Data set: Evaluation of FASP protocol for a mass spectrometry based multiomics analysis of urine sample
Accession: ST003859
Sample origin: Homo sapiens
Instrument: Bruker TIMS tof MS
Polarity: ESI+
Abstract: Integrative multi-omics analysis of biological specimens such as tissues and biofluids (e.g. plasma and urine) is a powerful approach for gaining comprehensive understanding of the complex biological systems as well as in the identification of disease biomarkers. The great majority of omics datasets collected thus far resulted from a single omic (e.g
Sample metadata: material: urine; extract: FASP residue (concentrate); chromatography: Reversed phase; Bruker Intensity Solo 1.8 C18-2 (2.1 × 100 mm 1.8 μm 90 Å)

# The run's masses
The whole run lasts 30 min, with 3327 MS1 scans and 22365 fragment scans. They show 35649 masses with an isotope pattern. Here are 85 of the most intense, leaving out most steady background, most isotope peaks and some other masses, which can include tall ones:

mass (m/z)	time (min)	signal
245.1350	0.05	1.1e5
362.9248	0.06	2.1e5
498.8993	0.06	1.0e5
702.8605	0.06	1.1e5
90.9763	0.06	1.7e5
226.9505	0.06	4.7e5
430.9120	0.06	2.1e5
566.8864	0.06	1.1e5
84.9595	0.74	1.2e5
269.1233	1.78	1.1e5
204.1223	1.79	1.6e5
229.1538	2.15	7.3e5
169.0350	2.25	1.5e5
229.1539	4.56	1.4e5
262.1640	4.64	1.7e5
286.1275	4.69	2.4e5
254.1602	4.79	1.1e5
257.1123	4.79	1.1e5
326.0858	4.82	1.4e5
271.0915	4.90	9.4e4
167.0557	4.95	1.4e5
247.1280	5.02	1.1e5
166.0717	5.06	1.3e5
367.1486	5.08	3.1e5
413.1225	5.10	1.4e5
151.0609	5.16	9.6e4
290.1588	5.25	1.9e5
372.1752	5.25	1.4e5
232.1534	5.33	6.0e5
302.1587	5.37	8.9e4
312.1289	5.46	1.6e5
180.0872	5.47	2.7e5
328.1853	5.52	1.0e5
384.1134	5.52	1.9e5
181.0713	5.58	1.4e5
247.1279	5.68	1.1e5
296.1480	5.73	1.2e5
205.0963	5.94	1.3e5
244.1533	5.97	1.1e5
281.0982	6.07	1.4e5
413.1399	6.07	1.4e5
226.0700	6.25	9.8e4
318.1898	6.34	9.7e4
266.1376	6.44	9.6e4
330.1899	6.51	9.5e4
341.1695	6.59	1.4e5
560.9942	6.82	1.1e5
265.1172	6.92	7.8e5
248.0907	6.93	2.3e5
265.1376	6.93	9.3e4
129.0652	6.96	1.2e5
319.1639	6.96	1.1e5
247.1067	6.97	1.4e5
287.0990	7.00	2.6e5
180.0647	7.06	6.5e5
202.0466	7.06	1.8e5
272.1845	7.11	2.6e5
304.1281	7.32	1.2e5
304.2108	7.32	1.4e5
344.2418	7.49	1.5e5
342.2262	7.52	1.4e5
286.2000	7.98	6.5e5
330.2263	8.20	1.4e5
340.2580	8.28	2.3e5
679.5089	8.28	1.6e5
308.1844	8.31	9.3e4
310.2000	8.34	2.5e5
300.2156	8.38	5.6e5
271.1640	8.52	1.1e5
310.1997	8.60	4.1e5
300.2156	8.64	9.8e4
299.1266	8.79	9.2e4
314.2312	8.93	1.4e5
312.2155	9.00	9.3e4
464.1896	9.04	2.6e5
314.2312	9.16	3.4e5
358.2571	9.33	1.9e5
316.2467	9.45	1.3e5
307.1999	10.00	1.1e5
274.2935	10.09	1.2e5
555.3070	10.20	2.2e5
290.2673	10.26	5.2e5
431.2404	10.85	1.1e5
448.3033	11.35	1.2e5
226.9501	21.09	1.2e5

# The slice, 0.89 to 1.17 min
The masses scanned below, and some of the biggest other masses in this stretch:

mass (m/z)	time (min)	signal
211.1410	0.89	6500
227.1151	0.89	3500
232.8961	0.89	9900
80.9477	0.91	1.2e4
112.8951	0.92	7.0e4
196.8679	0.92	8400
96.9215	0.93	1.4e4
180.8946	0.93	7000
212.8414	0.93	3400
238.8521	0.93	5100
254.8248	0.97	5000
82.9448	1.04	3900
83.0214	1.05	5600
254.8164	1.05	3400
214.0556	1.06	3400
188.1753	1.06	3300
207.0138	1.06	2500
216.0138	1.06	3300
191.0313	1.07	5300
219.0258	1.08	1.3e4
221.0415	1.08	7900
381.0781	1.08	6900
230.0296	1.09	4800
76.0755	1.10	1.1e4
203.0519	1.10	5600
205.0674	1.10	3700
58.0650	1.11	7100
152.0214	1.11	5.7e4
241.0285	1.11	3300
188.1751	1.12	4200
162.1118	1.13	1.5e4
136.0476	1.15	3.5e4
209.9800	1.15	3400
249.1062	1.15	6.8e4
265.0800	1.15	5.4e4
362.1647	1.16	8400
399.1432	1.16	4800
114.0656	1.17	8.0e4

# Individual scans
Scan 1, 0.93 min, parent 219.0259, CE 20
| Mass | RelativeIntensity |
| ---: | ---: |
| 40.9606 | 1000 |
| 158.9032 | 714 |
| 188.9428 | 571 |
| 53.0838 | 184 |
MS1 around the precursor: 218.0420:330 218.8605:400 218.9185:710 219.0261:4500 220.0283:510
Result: Reads as inorganic or metal-containing ion.

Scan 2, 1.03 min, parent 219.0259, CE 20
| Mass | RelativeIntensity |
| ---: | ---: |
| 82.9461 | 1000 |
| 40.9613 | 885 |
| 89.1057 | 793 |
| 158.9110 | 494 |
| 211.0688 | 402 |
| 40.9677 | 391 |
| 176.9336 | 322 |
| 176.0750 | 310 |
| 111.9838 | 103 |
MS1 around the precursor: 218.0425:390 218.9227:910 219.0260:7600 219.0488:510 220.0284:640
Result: Reads as inorganic or metal-containing ion.

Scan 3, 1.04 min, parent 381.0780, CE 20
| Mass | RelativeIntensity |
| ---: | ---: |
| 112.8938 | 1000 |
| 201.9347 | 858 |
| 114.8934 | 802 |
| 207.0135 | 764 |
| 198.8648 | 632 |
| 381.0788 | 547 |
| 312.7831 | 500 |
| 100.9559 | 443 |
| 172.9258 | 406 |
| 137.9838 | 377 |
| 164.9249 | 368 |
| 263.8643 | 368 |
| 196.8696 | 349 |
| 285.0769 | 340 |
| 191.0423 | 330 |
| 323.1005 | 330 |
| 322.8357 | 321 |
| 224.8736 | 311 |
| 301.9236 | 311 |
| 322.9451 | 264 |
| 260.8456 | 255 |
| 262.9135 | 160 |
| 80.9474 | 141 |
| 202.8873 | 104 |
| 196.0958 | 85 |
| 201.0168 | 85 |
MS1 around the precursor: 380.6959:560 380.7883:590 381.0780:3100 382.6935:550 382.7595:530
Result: Reads as inorganic or metal-containing ion. The spectrum may be mixed.

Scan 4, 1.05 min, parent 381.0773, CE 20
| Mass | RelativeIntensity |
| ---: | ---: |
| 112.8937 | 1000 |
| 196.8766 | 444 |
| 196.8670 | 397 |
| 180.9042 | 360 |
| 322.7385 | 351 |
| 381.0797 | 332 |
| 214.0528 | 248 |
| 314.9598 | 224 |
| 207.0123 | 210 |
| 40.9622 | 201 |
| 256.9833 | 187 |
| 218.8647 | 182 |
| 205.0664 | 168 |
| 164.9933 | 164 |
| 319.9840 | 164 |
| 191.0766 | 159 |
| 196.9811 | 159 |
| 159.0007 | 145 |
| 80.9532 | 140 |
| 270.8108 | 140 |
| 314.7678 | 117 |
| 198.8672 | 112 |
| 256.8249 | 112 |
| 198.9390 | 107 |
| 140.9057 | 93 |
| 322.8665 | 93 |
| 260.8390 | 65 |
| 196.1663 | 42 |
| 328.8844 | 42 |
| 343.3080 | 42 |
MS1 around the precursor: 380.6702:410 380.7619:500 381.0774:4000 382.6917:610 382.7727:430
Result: Reads as inorganic or metal-containing ion.

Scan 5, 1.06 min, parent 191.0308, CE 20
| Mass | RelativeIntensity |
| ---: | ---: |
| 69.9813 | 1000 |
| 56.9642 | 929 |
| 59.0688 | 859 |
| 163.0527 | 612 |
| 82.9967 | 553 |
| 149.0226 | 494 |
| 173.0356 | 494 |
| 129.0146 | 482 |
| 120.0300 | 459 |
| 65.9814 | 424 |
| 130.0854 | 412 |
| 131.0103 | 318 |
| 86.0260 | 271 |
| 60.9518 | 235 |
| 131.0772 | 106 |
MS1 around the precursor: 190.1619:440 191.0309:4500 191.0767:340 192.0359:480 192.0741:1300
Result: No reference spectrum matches. No formula scored well. Losses from the precursor: C2H4O2 to 131.0103.

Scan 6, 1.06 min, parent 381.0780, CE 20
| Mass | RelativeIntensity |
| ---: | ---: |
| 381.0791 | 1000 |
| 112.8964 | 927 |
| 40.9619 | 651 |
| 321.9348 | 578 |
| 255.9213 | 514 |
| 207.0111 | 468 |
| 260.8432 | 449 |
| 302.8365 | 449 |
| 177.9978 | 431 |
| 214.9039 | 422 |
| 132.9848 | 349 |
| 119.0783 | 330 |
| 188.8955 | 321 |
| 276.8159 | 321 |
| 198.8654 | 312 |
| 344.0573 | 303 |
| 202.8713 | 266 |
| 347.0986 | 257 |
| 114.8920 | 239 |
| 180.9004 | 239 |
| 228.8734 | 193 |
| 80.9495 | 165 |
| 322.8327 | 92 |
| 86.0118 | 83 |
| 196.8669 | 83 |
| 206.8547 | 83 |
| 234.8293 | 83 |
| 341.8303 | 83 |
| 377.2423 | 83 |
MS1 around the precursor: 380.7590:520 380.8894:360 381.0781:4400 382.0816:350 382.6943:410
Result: Reads as inorganic or metal-containing ion.

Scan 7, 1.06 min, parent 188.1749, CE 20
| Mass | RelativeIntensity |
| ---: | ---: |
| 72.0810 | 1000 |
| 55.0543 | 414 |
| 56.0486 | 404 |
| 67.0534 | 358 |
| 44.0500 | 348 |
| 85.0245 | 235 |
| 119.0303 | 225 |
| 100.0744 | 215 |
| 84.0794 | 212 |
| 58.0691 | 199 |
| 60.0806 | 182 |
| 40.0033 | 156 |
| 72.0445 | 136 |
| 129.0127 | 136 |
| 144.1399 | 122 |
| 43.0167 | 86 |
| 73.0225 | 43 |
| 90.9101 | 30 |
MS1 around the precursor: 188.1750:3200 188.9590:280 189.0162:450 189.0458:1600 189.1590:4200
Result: Ion C9H22N3O+, likely [M+H]+ of C9H21N3O; structure open.
Possible structures for C9H21N3O [M+H]+ (probability): N1-Acetylspermidine, CC(=O)NCCCNCCCCN (12%) | N8-Acetylspermidine, CC(=O)NCCCCNCCCN (5%) | other (83%)
Peak formulas, by exact mass: 100.0744 C5H10NO+ (C4H12N2 lost) | 72.0810 C4H10N+ | 72.0445 C3H6NO+ | 67.0534 C5H7+ | 60.0806 C3H10N+ | 56.0486 C3H6N+ | 55.0543 C4H7+ | 44.0500 C2H6N+

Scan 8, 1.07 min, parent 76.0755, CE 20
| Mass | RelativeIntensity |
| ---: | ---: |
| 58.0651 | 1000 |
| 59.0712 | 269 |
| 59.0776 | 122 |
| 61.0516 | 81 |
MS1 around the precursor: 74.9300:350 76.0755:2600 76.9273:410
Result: Ion C3H10NO+, likely [M+H]+ of C3H9NO; structure open.
Possible structures for C3H9NO [M+H]+ (probability): Trimethylamine N-oxide, C[N+](C)(C)[O-] (16%) | other (84%)
Peak formulas, by exact mass: 58.0651 C3H8N+ (H2O lost)

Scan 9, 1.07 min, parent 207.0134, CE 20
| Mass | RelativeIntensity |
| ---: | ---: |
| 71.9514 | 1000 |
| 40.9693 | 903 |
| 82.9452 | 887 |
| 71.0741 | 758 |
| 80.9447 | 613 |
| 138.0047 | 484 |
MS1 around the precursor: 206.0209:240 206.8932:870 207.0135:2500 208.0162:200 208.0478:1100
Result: Reads as inorganic or metal-containing ion.

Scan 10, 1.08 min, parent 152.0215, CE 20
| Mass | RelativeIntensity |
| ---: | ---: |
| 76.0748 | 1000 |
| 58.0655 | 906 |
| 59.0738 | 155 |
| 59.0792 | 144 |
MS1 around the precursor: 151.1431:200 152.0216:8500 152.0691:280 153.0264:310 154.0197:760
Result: Ion formula C4H7KN3O+; adduct and structure open. Another ion of the same compound would help confirm this. Some main peaks are unassigned, so the spectrum may be mixed.

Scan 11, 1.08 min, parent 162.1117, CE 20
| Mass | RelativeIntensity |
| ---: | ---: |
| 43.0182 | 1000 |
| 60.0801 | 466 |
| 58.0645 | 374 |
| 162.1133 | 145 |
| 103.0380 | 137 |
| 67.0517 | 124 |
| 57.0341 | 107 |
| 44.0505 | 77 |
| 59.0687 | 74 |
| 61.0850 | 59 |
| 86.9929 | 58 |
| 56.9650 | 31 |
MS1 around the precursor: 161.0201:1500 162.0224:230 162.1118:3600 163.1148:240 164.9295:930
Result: Ion formula C7H16NO3+; adduct and structure open.
Peak formulas, by exact mass: 162.1133 C7H16NO3+ (precursor) | 103.0380 C4H7O3+ (C3H9N lost) | 60.0801 C3H10N+ | 58.0645 C3H8N+ | 57.0341 C3H5O+ | 43.0182 C2H3O+

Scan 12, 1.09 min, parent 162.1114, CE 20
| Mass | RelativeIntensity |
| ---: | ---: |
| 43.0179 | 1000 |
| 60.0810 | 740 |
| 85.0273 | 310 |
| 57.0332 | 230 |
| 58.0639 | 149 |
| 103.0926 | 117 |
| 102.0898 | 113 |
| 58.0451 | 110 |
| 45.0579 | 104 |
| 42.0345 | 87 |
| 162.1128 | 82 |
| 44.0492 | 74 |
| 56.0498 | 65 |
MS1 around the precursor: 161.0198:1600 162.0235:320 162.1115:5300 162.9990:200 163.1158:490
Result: Ion formula C7H16NO3+; adduct and structure open.
Peak formulas, by exact mass: 162.1128 C7H16NO3+ (precursor) | 85.0273 C4H5O2+ | 60.0810 C3H10N+ | 58.0639 C3H8N+ | 57.0332 C3H5O+ | 56.0498 C3H6N+ | 44.0492 C2H6N+ | 43.0179 C2H3O+ | 42.0345 C2H4N+

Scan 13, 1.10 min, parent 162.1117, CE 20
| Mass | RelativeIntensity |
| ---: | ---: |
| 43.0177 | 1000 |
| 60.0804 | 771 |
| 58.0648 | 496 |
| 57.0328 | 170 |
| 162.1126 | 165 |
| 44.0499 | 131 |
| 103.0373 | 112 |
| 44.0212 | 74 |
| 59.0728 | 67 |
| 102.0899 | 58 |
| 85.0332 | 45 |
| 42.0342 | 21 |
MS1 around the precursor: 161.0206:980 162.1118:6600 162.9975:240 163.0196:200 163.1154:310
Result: Ion formula C7H16NO3+; adduct and structure open.
Peak formulas, by exact mass: 162.1126 C7H16NO3+ (precursor) | 60.0804 C3H10N+ | 58.0648 C3H8N+ | 57.0328 C3H5O+ | 44.0499 C2H6N+ | 43.0177 C2H3O+

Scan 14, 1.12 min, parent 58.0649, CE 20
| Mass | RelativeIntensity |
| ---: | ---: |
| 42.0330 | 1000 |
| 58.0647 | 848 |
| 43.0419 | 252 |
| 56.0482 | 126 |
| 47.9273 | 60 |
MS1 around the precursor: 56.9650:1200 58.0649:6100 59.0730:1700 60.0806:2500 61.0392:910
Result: Ion formula C3H8N+; adduct and structure open. This scan alone may not settle the call.
Possible structures for C3H7N [M+H]+ (probability): Allylamine, C=CCN (28%) | Propyleneimine, CC1CN1 (13%) | Azetidine, C1CNC1 (9%) | other (50%)
Peak formulas, by exact mass: 58.0647 C3H8N+ (precursor) | 42.0330 C2H4N+ (CH4 lost)

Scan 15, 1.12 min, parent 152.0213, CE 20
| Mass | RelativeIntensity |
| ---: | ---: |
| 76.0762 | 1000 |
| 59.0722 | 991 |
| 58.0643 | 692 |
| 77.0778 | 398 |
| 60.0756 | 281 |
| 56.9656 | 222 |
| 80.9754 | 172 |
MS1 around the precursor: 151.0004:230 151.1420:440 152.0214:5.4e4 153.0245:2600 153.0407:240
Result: Ion formula C4H7KN3O+; adduct and structure open. Another ion of the same compound would help confirm this. Some main peaks are unassigned, so the spectrum may be mixed.

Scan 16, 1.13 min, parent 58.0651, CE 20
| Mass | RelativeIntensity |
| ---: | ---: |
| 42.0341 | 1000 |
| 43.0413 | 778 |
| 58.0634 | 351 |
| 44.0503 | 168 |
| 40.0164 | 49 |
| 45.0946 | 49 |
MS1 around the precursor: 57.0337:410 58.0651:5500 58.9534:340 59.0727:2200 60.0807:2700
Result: Ion formula probably C3H8N+. This scan alone may not settle the call.
Possible structures (probability): Allylamine, C=CCN as [M+H]+ (9%) | 1-Amino-2-propanol, CC(O)CN as [M+H-H2O]+ (6%) | Propyleneimine, CC1CN1 as [M+H]+ (6%) | Azetidine, C1CNC1 as [M+H]+ (4%) | Cyclopropylamine, NC1CC1 as [M+H]+ (3%) | other (72%)
Peak formulas, by exact mass: 42.0341 C2H4N+ (CH4 lost)

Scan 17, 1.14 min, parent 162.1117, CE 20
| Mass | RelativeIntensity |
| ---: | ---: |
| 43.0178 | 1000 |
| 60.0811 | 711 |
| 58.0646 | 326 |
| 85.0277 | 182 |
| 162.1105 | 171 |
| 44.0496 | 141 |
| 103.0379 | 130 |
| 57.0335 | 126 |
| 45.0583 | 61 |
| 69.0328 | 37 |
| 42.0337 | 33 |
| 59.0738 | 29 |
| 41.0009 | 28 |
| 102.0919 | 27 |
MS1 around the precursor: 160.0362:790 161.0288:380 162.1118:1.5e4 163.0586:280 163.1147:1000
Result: Ion formula C7H16NO3+; adduct and structure open. Class: Organonitrogen compounds.
Peak formulas, by exact mass: 162.1105 C7H16NO3+ (precursor) | 103.0379 C4H7O3+ (C3H9N lost) | 85.0277 C4H5O2+ | 60.0811 C3H10N+ | 58.0646 C3H8N+ | 57.0335 C3H5O+ | 44.0496 C2H6N+ | 43.0178 C2H3O+

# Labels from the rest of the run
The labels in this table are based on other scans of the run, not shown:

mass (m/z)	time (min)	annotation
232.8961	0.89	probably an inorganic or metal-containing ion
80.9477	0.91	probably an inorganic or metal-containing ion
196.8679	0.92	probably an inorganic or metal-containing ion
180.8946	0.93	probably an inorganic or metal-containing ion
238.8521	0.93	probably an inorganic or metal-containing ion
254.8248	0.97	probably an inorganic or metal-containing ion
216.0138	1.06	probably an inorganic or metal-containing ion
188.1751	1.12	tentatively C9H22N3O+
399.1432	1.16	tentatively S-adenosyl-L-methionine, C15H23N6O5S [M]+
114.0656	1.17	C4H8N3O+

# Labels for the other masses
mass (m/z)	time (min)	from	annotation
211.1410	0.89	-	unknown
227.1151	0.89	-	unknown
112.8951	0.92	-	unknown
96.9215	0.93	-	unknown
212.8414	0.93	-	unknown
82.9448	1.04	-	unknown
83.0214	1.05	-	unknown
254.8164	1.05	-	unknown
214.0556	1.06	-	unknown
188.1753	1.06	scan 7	probably C9H21N3O [M+H]+
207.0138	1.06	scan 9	probably an inorganic or metal-containing ion
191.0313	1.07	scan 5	unknown
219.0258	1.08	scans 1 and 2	probably an inorganic or metal-containing ion
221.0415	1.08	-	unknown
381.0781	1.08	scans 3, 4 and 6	probably an inorganic or metal-containing ion
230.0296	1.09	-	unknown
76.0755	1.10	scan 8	probably C3H9NO [M+H]+
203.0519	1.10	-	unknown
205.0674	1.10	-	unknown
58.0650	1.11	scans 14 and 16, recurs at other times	probably C3H8N+ (perhaps background, or a peak's tail)
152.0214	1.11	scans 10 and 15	probably C4H7KN3O+ (the spectrum may be mixed)
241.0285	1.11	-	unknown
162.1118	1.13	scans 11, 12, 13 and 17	C7H16NO3+
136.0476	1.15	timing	probably [M+Na]+ of the molecule that gives 114.0656 (C4H7N3O)
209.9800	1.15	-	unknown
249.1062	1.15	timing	probably [2M+Na]+ of the molecule that gives 114.0656 (C4H7N3O)
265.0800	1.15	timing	probably [2M+K]+ of the molecule that gives 114.0656 (C4H7N3O)
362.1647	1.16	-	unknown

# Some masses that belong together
- At 1.17 min, 4 masses probably come from one molecule, C4H7N3O: 114.0656 [M+H]+, 136.0476 [M+Na]+, 249.1062 [2M+Na]+ and 265.0800 [2M+K]+.